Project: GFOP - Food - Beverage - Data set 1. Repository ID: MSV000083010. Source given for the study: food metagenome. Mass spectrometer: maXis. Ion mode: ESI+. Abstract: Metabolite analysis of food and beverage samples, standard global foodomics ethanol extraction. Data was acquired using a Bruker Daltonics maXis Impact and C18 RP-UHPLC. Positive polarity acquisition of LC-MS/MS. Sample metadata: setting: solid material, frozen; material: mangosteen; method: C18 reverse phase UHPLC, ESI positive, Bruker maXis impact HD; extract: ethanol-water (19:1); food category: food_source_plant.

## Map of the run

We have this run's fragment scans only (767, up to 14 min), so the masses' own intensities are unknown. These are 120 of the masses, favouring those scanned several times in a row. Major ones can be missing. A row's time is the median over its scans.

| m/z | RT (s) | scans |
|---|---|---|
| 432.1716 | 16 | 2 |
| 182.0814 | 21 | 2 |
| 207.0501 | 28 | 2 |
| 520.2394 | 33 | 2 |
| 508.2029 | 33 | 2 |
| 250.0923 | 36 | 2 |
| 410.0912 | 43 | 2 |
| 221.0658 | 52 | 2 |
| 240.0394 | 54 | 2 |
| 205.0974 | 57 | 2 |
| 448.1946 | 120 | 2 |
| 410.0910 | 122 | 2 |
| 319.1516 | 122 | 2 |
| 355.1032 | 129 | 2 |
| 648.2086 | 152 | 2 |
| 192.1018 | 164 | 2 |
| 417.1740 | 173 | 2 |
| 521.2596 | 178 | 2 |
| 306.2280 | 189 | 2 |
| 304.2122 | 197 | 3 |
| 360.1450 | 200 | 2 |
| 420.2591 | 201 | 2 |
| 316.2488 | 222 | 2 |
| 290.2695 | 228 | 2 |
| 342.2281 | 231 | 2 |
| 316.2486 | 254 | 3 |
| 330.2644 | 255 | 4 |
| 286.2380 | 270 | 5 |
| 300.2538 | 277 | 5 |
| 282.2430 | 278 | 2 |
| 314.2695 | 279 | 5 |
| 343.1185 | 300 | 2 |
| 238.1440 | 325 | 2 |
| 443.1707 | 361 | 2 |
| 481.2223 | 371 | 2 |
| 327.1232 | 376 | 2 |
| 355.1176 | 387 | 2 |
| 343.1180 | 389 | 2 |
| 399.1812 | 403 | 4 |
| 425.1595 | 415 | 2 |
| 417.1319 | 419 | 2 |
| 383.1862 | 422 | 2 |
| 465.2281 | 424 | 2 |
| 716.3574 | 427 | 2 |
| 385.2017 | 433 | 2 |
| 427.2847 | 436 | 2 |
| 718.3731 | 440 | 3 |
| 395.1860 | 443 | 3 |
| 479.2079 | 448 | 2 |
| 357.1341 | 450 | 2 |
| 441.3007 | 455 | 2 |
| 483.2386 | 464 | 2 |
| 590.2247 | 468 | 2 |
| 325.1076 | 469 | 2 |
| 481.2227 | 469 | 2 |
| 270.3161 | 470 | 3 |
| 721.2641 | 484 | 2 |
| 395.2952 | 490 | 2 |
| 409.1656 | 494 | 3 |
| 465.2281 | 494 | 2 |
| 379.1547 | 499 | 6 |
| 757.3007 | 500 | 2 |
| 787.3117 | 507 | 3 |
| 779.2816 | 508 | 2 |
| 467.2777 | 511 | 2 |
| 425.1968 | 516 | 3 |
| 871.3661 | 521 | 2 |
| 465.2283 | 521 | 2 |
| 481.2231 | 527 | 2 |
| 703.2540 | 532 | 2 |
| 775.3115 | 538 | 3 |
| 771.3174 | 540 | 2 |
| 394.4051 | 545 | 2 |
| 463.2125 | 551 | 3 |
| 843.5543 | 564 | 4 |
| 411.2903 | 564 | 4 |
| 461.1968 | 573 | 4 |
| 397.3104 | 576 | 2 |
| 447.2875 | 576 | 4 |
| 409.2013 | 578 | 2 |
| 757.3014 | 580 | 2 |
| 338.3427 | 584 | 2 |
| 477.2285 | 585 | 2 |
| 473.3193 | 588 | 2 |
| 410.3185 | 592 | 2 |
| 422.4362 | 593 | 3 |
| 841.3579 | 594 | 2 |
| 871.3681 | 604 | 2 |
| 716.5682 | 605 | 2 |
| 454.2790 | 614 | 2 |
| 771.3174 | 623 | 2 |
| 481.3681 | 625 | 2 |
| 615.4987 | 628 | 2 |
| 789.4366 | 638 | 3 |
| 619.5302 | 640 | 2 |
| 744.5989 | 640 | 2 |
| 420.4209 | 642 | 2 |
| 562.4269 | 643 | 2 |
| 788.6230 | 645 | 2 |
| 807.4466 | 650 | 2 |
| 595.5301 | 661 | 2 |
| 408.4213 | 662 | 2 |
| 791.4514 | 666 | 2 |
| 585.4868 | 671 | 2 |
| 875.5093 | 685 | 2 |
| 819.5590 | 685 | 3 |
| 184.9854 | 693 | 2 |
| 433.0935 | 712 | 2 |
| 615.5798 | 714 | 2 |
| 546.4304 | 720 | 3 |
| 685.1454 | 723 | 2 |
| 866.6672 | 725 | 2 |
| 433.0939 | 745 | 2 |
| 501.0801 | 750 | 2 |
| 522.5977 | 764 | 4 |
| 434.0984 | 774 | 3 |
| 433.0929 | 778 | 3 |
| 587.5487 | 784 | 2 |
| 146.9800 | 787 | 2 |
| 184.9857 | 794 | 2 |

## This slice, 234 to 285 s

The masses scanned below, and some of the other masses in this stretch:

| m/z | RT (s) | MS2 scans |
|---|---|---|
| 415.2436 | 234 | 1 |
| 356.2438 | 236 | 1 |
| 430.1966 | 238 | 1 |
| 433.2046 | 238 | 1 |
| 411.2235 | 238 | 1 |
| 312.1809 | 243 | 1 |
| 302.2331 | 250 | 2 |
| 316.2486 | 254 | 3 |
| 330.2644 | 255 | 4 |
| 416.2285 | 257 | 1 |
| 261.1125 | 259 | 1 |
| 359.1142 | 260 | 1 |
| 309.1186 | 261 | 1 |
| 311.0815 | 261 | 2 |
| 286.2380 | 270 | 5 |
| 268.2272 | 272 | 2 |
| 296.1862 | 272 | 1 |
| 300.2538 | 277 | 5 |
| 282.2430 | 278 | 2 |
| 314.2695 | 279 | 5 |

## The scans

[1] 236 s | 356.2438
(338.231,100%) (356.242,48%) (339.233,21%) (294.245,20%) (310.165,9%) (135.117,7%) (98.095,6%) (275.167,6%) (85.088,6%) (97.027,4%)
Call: Tentative composition C19H34NO5+.
Peak assignments: 135.117: C10H15+; 338.231: C19H32NO4+ loss of H2O; 356.242: C19H34NO5+ (precursor)

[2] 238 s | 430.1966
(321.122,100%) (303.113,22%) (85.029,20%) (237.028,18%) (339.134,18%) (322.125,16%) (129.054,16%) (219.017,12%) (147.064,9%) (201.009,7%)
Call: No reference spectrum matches. No confident formula. Fragments with one fitting formula: 85.029 C4H5O2+.

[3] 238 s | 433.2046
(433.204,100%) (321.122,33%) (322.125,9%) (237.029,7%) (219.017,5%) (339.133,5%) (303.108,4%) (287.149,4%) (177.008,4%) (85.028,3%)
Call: Tentative composition C18H34NaO10+. Another ion of the same compound would help confirm this.

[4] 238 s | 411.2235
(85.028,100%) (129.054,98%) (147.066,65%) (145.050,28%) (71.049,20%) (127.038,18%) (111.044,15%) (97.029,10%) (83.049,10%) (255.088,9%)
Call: Tentative composition C18H35O10+.
Peak assignments: 71.049: C4H7O+; 83.049: C5H7O+; 85.028: C4H5O2+; 97.029: C5H5O2+; 111.044: C6H7O2+; 127.038: C6H7O3+; 129.054: C6H9O3+; 145.050: C6H9O4+; 147.066: C6H11O4+

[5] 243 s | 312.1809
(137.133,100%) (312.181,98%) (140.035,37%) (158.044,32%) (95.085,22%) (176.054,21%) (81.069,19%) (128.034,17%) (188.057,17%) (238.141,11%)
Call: C16H26NO5+; most likely C16H25NO5 as [M+H]+. No structure assigned.
Peak assignments: 81.069: C6H9+; 95.085: C7H11+; 128.034: C5H6NO3+; 137.133: C10H17+; 140.035: C6H6NO3+; 158.044: C6H8NO4+; 176.054: C6H10NO5+; 312.181: C16H26NO5+ (precursor)

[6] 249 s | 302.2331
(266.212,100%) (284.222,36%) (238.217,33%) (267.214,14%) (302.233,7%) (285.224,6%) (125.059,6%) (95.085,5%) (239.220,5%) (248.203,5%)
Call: Tentative composition C16H32NO4+. This spectrum alone may not be enough to confirm it.
Peak assignments: 95.085: C7H11+; 125.059: C7H9O2+; 238.217: C15H28NO+ loss of CH2O2 + H2O; 266.212: C16H28NO2+ loss of 2 H2O; 284.222: C16H30NO3+ loss of H2O; 302.233: C16H32NO4+ (precursor)

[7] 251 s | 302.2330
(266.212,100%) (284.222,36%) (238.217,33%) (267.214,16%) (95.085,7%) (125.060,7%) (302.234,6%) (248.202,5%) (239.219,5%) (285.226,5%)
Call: Tentative composition C16H32NO4+. This spectrum alone may not be enough to confirm it.
Peak assignments: 95.085: C7H11+; 125.060: C7H9O2+; 238.217: C15H28NO+ loss of CH2O2 + H2O; 248.202: C16H26NO+ loss of 3 H2O; 266.212: C16H28NO2+ loss of 2 H2O; 284.222: C16H30NO3+ loss of H2O; 302.234: C16H32NO4+ (precursor)

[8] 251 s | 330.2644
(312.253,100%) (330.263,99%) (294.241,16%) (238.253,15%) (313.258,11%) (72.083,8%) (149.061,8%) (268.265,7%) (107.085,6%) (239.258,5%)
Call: C18H36NO4+; most likely C18H35NO4 as [M+H]+. No structure assigned.
Peak assignments: 107.085: C8H11+; 238.253: C16H32N+ loss of C2H4O4; 312.253: C18H34NO3+ loss of H2O; 330.263: C18H36NO4+ (precursor)

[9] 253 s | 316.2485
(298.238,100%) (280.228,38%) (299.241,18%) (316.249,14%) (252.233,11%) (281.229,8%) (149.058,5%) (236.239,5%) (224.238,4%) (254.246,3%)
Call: Composition C17H34NO4+; not identified further.
Peak assignments: 224.238: C15H30N+ loss of C2H4O4; 252.233: C16H30NO+ loss of CH2O2 + H2O; 280.228: C17H30NO2+ loss of 2 H2O; 298.238: C17H32NO3+ loss of H2O; 316.249: C17H34NO4+ (precursor)

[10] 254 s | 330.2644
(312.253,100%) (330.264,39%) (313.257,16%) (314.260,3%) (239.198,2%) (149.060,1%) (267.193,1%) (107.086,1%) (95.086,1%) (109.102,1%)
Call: C18H36NO4+; most likely C18H35NO4 as [M+H]+. No structure assigned.
Peak assignments: 312.253: C18H34NO3+ loss of H2O; 330.264: C18H36NO4+ (precursor)

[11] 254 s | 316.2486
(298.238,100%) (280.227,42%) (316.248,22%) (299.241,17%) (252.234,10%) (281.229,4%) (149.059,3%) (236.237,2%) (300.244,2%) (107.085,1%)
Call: Composition C17H34NO4+; not identified further.
Peak assignments: 280.227: C17H30NO2+ loss of 2 H2O; 298.238: C17H32NO3+ loss of H2O; 316.248: C17H34NO4+ (precursor)

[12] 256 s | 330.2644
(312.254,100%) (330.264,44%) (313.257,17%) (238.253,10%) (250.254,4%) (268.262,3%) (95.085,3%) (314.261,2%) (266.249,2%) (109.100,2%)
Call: C18H36NO4+; most likely C18H35NO4 as [M+H]+. No structure assigned.
Peak assignments: 238.253: C16H32N+ loss of C2H4O4; 312.254: C18H34NO3+ loss of H2O; 330.264: C18H36NO4+ (precursor)

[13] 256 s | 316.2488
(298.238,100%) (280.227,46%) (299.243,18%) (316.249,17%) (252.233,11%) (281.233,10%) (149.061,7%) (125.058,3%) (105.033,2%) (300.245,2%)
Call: Composition C17H34NO4+; not identified further.
Peak assignments: 252.233: C16H30NO+ loss of CH2O2 + H2O; 280.227: C17H30NO2+ loss of 2 H2O; 298.238: C17H32NO3+ loss of H2O; 316.249: C17H34NO4+ (precursor)

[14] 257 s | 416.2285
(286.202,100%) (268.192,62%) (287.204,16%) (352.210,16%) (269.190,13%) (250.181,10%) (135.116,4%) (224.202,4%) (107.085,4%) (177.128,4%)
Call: Level 4: C20H34NO8+.
Peak assignments: 135.116: C10H15+; 250.181: C15H24NO2+; 268.192: C15H26NO3+; 269.190: C19H25O+; 286.202: C15H28NO4+

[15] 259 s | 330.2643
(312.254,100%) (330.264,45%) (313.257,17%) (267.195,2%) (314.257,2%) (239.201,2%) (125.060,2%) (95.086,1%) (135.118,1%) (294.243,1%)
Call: Composition C18H36NO4+; not identified further.
Peak assignments: 312.254: C18H34NO3+ loss of H2O; 330.264: C18H36NO4+ (precursor)

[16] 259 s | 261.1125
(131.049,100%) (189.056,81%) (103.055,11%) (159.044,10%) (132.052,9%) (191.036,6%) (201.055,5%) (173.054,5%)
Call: C15H17O4+; most likely C15H16O4 as [M+H]+. No structure assigned. Class: Coumarins and derivatives.
Ranked candidates: Meranzin, COc1ccc2ccc(=O)oc2c1CC(O)C(C)(C)O as [M+H-H2O]+, p=0.13; Isomeranzin, COc1ccc2ccc(=O)oc2c1CC(=O)C(C)C as [M+H]+, p=0.09; Meranzin, COc1ccc2ccc(=O)oc2c1CC1OC1(C)C as [M+H]+, p=0.08; none of these, p=0.70
Peak assignments: 131.049: C9H7O+; 159.044: C10H7O2+; 189.056: C11H9O3+ loss of C4H8O; 201.055: C12H9O3+ loss of C3H8O

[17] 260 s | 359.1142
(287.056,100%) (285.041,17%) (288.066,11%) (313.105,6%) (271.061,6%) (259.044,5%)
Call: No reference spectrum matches. Candidate ion formulas, none certain: C20H15N4O3+, score 0.69.

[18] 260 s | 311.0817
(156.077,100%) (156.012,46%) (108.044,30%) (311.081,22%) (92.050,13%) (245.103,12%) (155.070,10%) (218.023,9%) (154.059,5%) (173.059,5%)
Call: Level 2: Sulfadimethoxine | C12H14N4O4S | [M+H]+ | COc1cc(NS(=O)(=O)c2ccc(N)cc2)nc(OC)n1 Ambiguous: Sulfadoxine (COc1ncnc(NS(=O)(=O)c2ccc(N)cc2)c1OC) fits too. (Benzene and substituted derivatives).
Peak assignments: 92.050: C6H6N+; 108.044: C6H6NO+; 155.070: C8H11O3+; 156.012: C6H6NO2S+; 156.077: C6H10N3O2+; 218.023: C6H8N3O4S+ loss of C6H7N; 245.103: C12H13N4O2+ loss of H2O2S; 311.081: C12H15N4O4S+ (precursor)

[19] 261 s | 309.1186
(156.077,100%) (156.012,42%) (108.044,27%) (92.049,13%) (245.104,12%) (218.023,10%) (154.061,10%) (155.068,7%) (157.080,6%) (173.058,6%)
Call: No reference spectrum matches. No confident formula. Fragments with one fitting formula: 156.077 C6H10N3O2+, 154.061 C6H8N3O2+, 108.044 C6H6NO+, 92.049 C6H6N+.

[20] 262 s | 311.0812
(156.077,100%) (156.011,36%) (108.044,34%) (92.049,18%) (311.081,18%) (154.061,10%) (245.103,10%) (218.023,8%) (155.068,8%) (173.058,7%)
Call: [M+H]+ of C12H14N4O4S, probably Sulfadimethoxine, COc1cc(NS(=O)(=O)c2ccc(N)cc2)nc(OC)n1. Class: Benzene and substituted derivatives.
Ranked candidates for C12H14N4O4S [M+H]+: Sulfadimethoxine, COc1cc(NS(=O)(=O)c2ccc(N)cc2)nc(OC)n1, p=0.79; sulphamoprine, COc1cc(OC)nc(NS(=O)(=O)c2ccc(N)cc2)n1, p=0.09; Sulfadoxine, COc1ncnc(NS(=O)(=O)c2ccc(N)cc2)c1OC, p=0.05; none of these, p=0.07
Peak assignments: 92.049: C6H6N+ (*c1ccc(N)cc1); 108.044: C6H6NO+; 154.061: C6H8N3O2+ (*Nc1cc(OC)nc(OC)n1); 156.011: C6H6NO2S+ (*S(=O)(=O)c1ccc(N)cc1); 156.077: C6H10N3O2+ (*Nc1cc(OC)nc(OC)n1); 218.023: C6H8N3O4S+ (*S(=O)(=O)Nc1cc(OC)nc(OC)n1); 245.103: C12H13N4O2+ loss of H2O2S; 311.081: C12H15N4O4S+ (precursor)

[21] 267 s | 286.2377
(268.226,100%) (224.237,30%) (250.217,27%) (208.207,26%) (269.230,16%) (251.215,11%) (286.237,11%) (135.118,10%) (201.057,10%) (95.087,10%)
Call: Tentative composition C16H32NO3+. Another ion of the same compound would help confirm this.
Peak assignments: 224.237: C15H30N+ loss of CH2O3; 250.217: C16H28NO+ loss of 2 H2O; 268.226: C16H30NO2+ loss of H2O; 286.237: C16H32NO3+ (precursor)

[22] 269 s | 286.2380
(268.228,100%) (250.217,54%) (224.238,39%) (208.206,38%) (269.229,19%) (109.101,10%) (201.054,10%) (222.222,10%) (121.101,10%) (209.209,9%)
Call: C16H32NO3+; most likely C16H31NO3 as [M+H]+. No structure assigned.
Peak assignments: 109.101: C8H13+; 121.101: C9H13+; 208.206: C14H26N+ loss of C2H6O3; 222.222: C15H28N+ loss of CH2O2 + H2O; 224.238: C15H30N+ loss of CH2O3; 250.217: C16H28NO+ loss of 2 H2O; 268.228: C16H30NO2+ loss of H2O

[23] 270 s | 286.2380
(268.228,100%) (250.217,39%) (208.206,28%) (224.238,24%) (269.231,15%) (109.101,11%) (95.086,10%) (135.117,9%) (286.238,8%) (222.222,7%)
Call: C16H32NO3+; most likely C16H31NO3 as [M+H]+. No structure assigned.
Peak assignments: 95.086: C7H11+; 109.101: C8H13+; 135.117: C10H15+; 208.206: C14H26N+ loss of C2H6O3; 222.222: C15H28N+ loss of CH2O2 + H2O; 224.238: C15H30N+ loss of CH2O3; 250.217: C16H28NO+ loss of 2 H2O; 268.228: C16H30NO2+ loss of H2O; 286.238: C16H32NO3+ (precursor)

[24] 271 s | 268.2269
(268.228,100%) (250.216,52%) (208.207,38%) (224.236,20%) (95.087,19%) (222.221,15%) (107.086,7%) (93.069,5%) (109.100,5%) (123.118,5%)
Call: Elutes with scan 22, and the two masses fit one molecule, C16H31NO3, as [M+H]+ there and [M+H-H2O]+ here. The ion is then C16H30NO2+.
Peak assignments: 93.069: C7H9+; 107.086: C8H11+; 123.118: C9H15+; 208.207: C14H26N+ loss of C2H4O2; 222.221: C15H28N+ loss of CH2O2; 250.216: C16H28NO+ loss of H2O; 268.228: C16H30NO2+ (precursor)

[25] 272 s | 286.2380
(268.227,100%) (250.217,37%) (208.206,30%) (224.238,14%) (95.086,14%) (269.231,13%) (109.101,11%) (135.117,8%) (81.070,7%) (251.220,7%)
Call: C16H32NO3+; most likely C16H31NO3 as [M+H]+. No structure assigned.
Peak assignments: 81.070: C6H9+; 95.086: C7H11+; 109.101: C8H13+; 135.117: C10H15+; 208.206: C14H26N+ loss of C2H6O3; 224.238: C15H30N+ loss of CH2O3; 250.217: C16H28NO+ loss of 2 H2O; 268.227: C16H30NO2+ loss of H2O

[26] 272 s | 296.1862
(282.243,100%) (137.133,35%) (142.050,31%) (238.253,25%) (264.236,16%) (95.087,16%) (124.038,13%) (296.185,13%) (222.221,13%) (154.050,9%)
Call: Tentative composition C16H26NO4+. Much of the strong signal is not assigned to this ion.

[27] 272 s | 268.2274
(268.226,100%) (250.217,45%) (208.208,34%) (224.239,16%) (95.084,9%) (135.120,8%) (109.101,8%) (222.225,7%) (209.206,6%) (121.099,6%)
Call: Elutes with scan 22, and together they fit one molecule, C16H31NO3, as [M+H]+ there and [M+H-H2O]+ here. The ion is then C16H30NO2+.

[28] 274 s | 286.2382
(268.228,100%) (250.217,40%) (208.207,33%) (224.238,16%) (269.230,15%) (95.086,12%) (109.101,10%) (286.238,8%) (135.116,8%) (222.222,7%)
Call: C16H32NO3+; most likely C16H31NO3 as [M+H]+. No structure assigned.
Peak assignments: 95.086: C7H11+; 109.101: C8H13+; 135.116: C10H15+; 208.207: C14H26N+ loss of C2H6O3; 222.222: C15H28N+ loss of CH2O2 + H2O; 224.238: C15H30N+ loss of CH2O3; 250.217: C16H28NO+ loss of 2 H2O; 268.228: C16H30NO2+ loss of H2O; 286.238: C16H32NO3+ (precursor)

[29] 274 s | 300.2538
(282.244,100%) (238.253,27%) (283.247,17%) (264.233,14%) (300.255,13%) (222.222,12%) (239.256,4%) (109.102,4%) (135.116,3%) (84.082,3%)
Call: C17H34NO3+; most likely C17H33NO3 as [M+H]+. No structure assigned.
Peak assignments: 222.222: C15H28N+ loss of C2H6O3; 238.253: C16H32N+ loss of CH2O3; 264.233: C17H30NO+ loss of 2 H2O; 282.244: C17H32NO2+ loss of H2O; 300.255: C17H34NO3+ (precursor)

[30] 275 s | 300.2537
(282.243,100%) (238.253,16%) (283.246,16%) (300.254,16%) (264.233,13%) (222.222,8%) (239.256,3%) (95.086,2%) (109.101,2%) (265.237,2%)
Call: C17H34NO3+; most likely C17H33NO3 as [M+H]+. No structure assigned.
Peak assignments: 222.222: C15H28N+ loss of C2H6O3; 238.253: C16H32N+ loss of CH2O3; 264.233: C17H30NO+ loss of 2 H2O; 282.243: C17H32NO2+ loss of H2O; 300.254: C17H34NO3+ (precursor)

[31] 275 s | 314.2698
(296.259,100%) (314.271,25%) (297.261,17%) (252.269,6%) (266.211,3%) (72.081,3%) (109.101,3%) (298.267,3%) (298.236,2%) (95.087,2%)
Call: C18H36NO3+; most likely C18H35NO3 as [M+H]+. No structure assigned.
Peak assignments: 252.269: C17H34N+ loss of CH2O3; 296.259: C18H34NO2+ loss of H2O; 314.271: C18H36NO3+ (precursor)

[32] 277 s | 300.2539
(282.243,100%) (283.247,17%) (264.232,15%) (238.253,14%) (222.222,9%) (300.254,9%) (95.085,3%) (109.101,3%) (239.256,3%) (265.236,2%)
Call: C17H34NO3+; most likely C17H33NO3 as [M+H]+. No structure assigned.
Peak assignments: 222.222: C15H28N+ loss of C2H6O3; 238.253: C16H32N+ loss of CH2O3; 264.232: C17H30NO+ loss of 2 H2O; 282.243: C17H32NO2+ loss of H2O; 300.254: C17H34NO3+ (precursor)

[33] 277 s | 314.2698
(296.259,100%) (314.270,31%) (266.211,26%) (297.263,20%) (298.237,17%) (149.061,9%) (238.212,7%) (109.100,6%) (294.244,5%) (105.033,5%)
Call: C18H36NO3+; most likely C18H35NO3 as [M+H]+. No structure assigned.
Peak assignments: 105.033: C7H5O+; 266.211: C16H28NO2+; 296.259: C18H34NO2+ loss of H2O; 298.237: C17H32NO3+ loss of CH4; 314.270: C18H36NO3+ (precursor)

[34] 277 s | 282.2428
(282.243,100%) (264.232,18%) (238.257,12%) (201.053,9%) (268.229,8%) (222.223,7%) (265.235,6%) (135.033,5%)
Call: Comes out with scan 29, and together they fit one molecule, C17H33NO3, as [M+H]+ there and [M+H-H2O]+ here. That would make the ion C17H32NO2+.

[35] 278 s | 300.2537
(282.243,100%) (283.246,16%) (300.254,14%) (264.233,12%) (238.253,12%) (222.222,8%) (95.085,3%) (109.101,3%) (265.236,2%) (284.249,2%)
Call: C17H34NO3+; most likely C17H33NO3 as [M+H]+. No structure assigned.
Peak assignments: 222.222: C15H28N+ loss of C2H6O3; 238.253: C16H32N+ loss of CH2O3; 264.233: C17H30NO+ loss of 2 H2O; 282.243: C17H32NO2+ loss of H2O; 300.254: C17H34NO3+ (precursor)

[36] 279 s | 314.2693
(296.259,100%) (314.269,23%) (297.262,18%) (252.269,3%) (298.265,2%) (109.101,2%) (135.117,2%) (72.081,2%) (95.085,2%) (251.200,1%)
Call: C18H36NO3+; most likely C18H35NO3 as [M+H]+. No structure assigned.
Peak assignments: 296.259: C18H34NO2+ loss of H2O; 314.269: C18H36NO3+ (precursor)

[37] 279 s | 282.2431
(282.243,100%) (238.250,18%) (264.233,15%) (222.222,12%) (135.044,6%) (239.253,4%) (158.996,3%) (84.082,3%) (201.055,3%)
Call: Comes out with scan 29, and the two masses fit one molecule, C17H33NO3, as [M+H]+ there and [M+H-H2O]+ here. That would make the ion C17H32NO2+.

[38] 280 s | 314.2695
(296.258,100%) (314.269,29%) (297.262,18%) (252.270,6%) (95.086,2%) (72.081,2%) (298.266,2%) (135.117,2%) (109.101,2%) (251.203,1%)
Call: C18H36NO3+; most likely C18H35NO3 as [M+H]+. No structure assigned.
Peak assignments: 252.270: C17H34N+ loss of CH2O3; 296.258: C18H34NO2+ loss of H2O; 314.269: C18H36NO3+ (precursor)

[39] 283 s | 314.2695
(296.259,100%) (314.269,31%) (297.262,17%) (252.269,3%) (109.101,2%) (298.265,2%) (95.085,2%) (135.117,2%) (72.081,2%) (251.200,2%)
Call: C18H36NO3+; most likely C18H35NO3 as [M+H]+. No structure assigned.
Peak assignments: 296.259: C18H34NO2+ loss of H2O; 314.269: C18H36NO3+ (precursor)

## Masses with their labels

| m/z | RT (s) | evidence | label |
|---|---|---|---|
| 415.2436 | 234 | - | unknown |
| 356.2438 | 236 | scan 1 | tentatively C19H34NO5+ |
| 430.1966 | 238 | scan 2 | unknown |
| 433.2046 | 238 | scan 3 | tentatively C18H34NaO10+ |
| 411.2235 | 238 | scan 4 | tentatively C18H35O10+ |
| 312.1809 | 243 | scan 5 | probably C16H25NO5 [M+H]+ |
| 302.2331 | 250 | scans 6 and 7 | tentatively C16H32NO4+ |
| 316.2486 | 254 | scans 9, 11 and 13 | C17H34NO4+ |
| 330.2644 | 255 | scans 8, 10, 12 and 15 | probably C18H35NO4 [M+H]+ |
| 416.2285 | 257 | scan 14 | C20H34NO8+ |
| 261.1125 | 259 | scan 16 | probably C15H16O4 [M+H]+ |
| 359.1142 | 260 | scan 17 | unknown |
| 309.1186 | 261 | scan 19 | unknown |
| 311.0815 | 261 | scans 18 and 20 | putatively Sulfadimethoxine or an isomer, C12H14N4O4S [M+H]+, often an added standard |
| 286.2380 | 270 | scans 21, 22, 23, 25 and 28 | probably C16H31NO3 [M+H]+ |
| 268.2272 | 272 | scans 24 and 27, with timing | probably [M+H-H2O]+ of the molecule that gives 286.2380 (C16H31NO3) |
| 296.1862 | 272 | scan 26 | tentatively C16H26NO4+ (the spectrum may be mixed) |
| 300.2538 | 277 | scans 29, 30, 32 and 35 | probably C17H33NO3 [M+H]+ |
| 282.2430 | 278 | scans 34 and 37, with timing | probably [M+H-H2O]+ of the molecule that gives 300.2538 (C17H33NO3) |
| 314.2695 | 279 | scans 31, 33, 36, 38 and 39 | probably C18H35NO3 [M+H]+ |

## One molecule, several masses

- At 270 s, 2 masses probably come from one molecule, C16H31NO3: 286.2380 [M+H]+ and 268.2272 [M+H-H2O]+.
- At 277 s, 2 masses probably come from one molecule, C17H33NO3: 300.2538 [M+H]+ and 282.2430 [M+H-H2O]+.